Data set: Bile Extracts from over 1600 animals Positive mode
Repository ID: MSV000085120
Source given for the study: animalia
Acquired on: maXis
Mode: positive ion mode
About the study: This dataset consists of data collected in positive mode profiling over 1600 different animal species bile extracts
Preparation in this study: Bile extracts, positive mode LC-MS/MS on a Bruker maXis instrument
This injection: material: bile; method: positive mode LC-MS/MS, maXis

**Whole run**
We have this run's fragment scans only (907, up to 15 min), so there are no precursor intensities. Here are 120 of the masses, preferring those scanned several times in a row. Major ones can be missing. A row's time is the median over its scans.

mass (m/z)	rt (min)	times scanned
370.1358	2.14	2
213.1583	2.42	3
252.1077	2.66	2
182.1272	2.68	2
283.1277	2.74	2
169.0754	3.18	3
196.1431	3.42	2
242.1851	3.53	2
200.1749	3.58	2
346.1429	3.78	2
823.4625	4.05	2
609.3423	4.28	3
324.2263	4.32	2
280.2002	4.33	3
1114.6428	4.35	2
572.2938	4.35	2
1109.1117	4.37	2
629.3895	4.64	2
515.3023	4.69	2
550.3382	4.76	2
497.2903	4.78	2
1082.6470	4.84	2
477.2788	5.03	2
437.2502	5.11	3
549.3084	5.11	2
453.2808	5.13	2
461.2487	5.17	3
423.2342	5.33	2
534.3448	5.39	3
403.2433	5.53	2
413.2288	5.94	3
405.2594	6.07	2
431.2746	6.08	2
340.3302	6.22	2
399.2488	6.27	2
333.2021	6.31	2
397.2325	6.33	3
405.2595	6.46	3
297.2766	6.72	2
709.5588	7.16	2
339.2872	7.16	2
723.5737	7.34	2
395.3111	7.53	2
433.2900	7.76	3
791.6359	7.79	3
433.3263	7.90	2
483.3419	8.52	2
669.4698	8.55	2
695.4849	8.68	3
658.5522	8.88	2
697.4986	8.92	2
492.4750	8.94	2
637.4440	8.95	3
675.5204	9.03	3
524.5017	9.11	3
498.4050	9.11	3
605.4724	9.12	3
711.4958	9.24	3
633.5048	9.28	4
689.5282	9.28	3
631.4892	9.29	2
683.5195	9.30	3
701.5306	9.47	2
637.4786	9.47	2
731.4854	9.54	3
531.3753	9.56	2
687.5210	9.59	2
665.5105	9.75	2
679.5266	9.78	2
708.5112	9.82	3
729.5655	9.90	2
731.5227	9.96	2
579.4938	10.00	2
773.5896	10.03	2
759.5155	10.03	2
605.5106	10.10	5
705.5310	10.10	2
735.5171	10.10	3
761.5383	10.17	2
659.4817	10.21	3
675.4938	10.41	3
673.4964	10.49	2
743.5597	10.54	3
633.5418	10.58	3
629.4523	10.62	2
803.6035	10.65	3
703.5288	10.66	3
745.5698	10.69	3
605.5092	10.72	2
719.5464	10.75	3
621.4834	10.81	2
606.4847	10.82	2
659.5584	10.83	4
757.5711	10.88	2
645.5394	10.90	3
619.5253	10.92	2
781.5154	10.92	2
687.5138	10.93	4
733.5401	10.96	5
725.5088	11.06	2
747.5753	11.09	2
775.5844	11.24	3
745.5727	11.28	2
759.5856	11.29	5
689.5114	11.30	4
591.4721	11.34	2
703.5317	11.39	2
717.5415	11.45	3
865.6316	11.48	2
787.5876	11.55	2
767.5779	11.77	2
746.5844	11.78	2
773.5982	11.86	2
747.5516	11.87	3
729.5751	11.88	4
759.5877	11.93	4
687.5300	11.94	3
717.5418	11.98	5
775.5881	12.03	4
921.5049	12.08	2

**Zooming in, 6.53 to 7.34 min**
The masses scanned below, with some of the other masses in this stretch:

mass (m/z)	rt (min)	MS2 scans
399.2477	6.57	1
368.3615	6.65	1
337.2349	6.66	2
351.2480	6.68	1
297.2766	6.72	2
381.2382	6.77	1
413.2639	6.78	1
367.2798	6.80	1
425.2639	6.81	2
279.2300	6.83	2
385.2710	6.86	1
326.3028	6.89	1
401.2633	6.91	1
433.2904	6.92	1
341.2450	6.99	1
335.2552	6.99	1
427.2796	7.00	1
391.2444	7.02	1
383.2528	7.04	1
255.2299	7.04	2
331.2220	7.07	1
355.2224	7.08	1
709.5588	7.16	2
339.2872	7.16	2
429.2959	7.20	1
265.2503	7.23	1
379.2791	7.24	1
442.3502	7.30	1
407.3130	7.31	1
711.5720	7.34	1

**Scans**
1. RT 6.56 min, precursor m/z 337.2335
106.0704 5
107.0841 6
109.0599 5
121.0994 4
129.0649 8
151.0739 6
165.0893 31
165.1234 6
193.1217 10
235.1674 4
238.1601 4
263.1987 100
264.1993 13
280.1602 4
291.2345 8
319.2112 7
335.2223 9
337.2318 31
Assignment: Ion formula probably C20H33O4+. This scan alone may not settle the call.
Fragment ions:
- 263.1987 C17H27O2+
- 235.1674 C15H23O2+
- 193.1217 C12H17O2+
- 165.0893 C10H13O2+
- 151.0739 C9H11O2+
- 121.0994 C9H13+
- 107.0841 C8H11+

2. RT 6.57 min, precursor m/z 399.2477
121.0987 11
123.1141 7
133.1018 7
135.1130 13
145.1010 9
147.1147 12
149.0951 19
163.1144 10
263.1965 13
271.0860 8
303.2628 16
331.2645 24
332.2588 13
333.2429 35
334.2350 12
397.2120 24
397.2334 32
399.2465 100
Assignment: Ion formula probably C23H36NaO4+. This scan alone may not settle the call.
Fragment ions:
- 399.2465 precursor
- 333.2429 C21H33O3+
- 331.2645 C22H35O2+
- 263.1965 C15H28NaO2+
- 149.0951 C10H13O+
- 145.1010 C11H13+
- 133.1018 C10H13+

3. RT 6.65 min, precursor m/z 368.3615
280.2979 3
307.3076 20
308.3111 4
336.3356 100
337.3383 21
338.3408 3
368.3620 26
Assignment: Candidate ion formulas, none certain: C22H46N3O+ 0.33. Neutral losses: CH4O to 336.3356.

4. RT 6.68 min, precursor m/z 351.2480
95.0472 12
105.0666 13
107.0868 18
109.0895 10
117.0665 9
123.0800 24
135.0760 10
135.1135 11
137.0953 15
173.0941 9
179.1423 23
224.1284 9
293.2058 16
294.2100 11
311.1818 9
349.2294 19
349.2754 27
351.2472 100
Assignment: Ion formula probably C19H36NaO4+. Another ion of the same compound would help confirm this.
Fragment ions:
- 351.2472 precursor
- 293.2058 C16H30NaO3+
- 179.1423 C12H19O+
- 137.0953 C9H13O+
- 123.0800 C8H11O+
- 107.0868 C8H11+
- 95.0472 C4H8NaO+

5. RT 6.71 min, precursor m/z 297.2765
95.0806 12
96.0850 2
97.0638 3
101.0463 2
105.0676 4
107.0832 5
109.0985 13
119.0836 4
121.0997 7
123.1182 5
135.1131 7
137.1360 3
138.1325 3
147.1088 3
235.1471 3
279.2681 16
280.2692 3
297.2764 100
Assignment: Ion formula probably C19H37O2+.

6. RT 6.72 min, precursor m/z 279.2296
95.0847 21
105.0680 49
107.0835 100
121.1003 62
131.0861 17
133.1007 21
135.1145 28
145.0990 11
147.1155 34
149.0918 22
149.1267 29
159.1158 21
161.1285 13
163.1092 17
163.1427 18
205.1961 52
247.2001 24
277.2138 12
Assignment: Ion formula probably C18H31O2+. Some main peaks are unassigned, so the spectrum may be mixed.

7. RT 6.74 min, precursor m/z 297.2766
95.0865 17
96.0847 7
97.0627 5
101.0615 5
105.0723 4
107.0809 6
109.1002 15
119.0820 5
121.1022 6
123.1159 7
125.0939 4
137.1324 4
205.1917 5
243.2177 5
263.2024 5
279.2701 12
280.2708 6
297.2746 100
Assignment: Candidate ion formulas, none certain: C19H37O2+ 0.31. Low-mass fragments fit 137.1324 C10H17+, 95.0865 C7H11+.

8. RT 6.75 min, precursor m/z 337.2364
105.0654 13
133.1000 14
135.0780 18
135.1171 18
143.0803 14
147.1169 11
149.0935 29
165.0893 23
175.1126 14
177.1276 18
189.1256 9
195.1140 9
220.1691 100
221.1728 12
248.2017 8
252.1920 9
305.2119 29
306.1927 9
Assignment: Ion formula probably C20H33O4+.

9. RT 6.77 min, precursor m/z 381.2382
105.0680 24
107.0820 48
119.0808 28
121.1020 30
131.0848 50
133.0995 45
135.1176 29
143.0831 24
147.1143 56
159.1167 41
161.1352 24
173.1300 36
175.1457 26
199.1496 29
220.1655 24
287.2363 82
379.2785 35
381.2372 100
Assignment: Low-mass fragments fit 159.1167 C12H15+, 135.1176 C10H15+, 121.1020 C9H13+.

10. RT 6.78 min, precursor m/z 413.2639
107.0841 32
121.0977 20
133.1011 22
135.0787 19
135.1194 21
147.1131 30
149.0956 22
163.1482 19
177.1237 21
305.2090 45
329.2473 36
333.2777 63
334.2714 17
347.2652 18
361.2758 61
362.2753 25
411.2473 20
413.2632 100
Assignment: Low-mass fragments fit 163.1482 C12H19+, 133.1011 C10H13+.

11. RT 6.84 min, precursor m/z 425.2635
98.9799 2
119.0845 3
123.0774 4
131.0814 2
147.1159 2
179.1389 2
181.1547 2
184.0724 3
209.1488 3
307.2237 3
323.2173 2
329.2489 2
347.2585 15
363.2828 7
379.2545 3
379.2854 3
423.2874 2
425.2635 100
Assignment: Ion formula probably C25H38NaO4+. Another ion of the same compound would help confirm this.
Fragment ions:
- 425.2635 precursor
- 347.2585 C22H35O3+
- 329.2489 C22H33O2+
- 323.2173 C17H32NaO4+
- 209.1488 C11H22NaO2+
- 181.1547 C10H22NaO+
- 179.1389 C10H20NaO+
- 147.1159 C11H15+
- 123.0774 C6H12NaO+
- 119.0845 C9H11+

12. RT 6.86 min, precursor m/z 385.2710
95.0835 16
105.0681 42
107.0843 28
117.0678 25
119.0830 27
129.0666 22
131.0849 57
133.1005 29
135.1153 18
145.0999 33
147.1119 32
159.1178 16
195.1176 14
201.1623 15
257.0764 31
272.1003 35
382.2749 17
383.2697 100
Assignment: Ion formula probably C23H38NaO3+. This spectrum alone may not be enough to confirm it.
Fragment ions:
- 195.1176 C15H15+
- 159.1178 C12H15+
- 133.1005 C10H13+
- 131.0849 C10H11+

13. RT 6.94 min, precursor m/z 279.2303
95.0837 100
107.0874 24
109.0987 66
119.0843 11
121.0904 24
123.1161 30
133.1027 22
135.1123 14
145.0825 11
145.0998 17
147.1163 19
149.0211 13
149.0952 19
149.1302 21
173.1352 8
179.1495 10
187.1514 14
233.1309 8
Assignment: The ion is C18H31O2+. This scan alone may not settle the call. Some main peaks are unassigned, so the spectrum may be mixed.

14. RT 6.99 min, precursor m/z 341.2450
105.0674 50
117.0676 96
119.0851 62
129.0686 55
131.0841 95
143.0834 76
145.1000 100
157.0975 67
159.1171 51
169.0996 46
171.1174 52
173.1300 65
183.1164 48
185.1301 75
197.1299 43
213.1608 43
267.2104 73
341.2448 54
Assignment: Low-mass fragments fit 171.1174 C13H15+, 159.1171 C12H15+.

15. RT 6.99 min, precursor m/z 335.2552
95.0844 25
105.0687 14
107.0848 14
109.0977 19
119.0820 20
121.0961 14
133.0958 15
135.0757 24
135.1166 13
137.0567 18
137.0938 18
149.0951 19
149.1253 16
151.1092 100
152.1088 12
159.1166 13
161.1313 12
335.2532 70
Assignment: Low-mass fragments fit 159.1166 C12H15+, 135.1166 C10H15+, 133.0958 C5H13N2O2+, 121.0961 C4H13N2O2+.

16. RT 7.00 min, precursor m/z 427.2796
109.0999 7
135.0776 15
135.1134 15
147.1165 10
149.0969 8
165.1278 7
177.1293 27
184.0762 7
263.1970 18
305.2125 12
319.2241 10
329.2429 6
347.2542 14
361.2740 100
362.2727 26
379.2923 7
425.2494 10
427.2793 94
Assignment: A weak lead: MG 22:5, C25H40O4, [M+Na]+. Another ion of the same compound would help confirm this.
Fragment ions:
- 427.2793 precursor
- 329.2429 C20H34NaO2+
- 305.2125 C19H29O3+
- 263.1970 C15H28NaO2+
- 165.1278 C11H17O+
- 149.0969 C10H13O+
- 147.1165 C11H15+
- 135.0776 C7H12NaO+

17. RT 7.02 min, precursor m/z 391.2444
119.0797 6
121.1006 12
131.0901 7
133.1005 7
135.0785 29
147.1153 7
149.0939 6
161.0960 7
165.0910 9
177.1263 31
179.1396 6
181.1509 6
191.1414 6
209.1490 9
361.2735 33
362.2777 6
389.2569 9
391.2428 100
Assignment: Low-mass fragments fit 119.0797 C4H11N2O2+.

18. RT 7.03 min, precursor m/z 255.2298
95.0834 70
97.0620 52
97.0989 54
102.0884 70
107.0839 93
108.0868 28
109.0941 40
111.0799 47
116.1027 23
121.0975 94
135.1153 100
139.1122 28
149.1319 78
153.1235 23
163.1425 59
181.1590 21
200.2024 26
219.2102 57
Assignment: The ion is C16H31O2+. This scan alone may not settle the call. Some main peaks are unassigned, so the spectrum may be mixed.

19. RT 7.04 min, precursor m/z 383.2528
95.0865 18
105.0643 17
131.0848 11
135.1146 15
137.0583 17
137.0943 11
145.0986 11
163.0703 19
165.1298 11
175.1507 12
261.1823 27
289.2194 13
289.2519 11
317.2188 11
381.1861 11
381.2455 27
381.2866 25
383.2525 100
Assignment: Low-mass fragments fit 105.0643 C3H9N2O2+, 95.0865 C7H11+.

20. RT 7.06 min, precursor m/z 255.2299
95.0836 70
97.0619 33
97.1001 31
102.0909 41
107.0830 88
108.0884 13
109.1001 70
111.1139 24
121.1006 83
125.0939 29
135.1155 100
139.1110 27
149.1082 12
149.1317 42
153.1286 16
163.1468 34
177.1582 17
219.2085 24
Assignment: The ion is C16H31O2+. This scan alone may not settle the call. Some main peaks are unassigned, so the spectrum may be mixed.

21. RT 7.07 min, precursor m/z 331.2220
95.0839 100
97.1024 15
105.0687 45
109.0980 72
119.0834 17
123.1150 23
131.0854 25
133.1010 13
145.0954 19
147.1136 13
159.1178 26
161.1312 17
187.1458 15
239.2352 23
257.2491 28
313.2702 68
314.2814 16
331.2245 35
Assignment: C19H32NaO3+; most likely C19H32O3 as [M+Na]+. No structure assigned. Another ion of the same compound would help confirm this.
Fragment ions:
- 331.2245 precursor
- 239.2352 C16H31O+
- 159.1178 C12H15+
- 133.1010 C10H13+
- 131.0854 C10H11+
- 97.1024 C7H13+

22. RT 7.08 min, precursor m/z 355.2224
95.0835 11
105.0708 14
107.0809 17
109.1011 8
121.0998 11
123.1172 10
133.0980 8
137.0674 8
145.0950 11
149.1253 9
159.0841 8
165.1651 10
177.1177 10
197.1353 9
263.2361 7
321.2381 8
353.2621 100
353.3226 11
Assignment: Low-mass fragments fit 123.1172 C9H15+, 109.1011 C8H13+.

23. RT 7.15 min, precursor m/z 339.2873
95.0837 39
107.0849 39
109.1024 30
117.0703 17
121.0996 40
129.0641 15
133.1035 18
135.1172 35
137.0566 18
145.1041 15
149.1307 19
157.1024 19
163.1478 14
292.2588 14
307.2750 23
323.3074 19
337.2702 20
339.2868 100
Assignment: The ion is C21H39O3+. This scan alone may not settle the call. Some main peaks are unassigned, so the spectrum may be mixed.

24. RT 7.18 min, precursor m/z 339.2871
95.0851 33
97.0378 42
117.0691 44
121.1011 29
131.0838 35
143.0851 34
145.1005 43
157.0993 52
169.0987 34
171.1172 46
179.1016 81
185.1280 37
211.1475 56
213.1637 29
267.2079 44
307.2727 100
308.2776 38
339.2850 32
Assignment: The ion is C21H39O3+. This scan alone may not settle the call. Some main peaks are unassigned, so the spectrum may be mixed.

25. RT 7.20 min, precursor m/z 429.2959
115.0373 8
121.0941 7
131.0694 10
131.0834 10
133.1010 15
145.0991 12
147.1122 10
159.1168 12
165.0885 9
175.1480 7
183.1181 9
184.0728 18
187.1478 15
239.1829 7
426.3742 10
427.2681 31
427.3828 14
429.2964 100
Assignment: Low-mass fragments fit 159.1168 C12H15+, 133.1010 C10H13+.

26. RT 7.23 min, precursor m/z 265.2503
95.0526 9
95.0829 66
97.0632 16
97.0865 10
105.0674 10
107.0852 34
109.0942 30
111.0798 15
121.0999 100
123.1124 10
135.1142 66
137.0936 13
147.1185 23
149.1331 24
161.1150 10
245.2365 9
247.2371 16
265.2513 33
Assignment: Ion formula probably C18H33O+.

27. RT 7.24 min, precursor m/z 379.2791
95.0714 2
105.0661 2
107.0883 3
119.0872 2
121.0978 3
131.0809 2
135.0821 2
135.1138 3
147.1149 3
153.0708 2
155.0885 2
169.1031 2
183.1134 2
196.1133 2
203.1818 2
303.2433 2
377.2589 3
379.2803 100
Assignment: The ion is C21H40NaO4+. Another ion of the same compound would help confirm this.

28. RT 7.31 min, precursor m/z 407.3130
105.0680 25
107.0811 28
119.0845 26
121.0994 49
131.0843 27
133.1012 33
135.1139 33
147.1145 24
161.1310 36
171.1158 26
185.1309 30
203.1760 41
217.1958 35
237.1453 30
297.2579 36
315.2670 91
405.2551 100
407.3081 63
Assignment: Low-mass fragments fit 133.1012 C10H13+.

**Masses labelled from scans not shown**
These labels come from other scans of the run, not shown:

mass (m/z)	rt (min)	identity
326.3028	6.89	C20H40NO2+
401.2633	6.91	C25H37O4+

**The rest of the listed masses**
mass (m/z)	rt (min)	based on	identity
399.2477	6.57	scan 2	tentatively C23H36NaO4+
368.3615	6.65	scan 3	unknown
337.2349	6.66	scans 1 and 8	tentatively C20H33O4+
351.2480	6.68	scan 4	tentatively C19H36NaO4+
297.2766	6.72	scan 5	tentatively C19H37O2+
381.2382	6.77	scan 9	unknown
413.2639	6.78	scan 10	unknown
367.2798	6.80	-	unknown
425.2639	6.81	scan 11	tentatively C25H38NaO4+
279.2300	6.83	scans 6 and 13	tentatively C18H31O2+ (the spectrum may be mixed)
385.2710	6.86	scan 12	tentatively C23H38NaO3+
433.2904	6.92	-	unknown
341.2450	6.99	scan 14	unknown
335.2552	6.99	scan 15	unknown
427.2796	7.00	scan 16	tentatively MG 22:5, C25H40O4 [M+Na]+
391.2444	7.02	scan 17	unknown
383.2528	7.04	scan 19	unknown
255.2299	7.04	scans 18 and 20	probably C16H31O2+ (the spectrum may be mixed)
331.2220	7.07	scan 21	probably C19H32O3 [M+Na]+
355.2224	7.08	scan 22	unknown
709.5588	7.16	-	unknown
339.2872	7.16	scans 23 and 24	probably C21H39O3+ (the spectrum may be mixed)
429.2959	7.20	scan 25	unknown
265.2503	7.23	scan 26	tentatively C18H33O+
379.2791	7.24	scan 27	probably C21H40NaO4+
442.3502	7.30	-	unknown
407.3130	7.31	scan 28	unknown
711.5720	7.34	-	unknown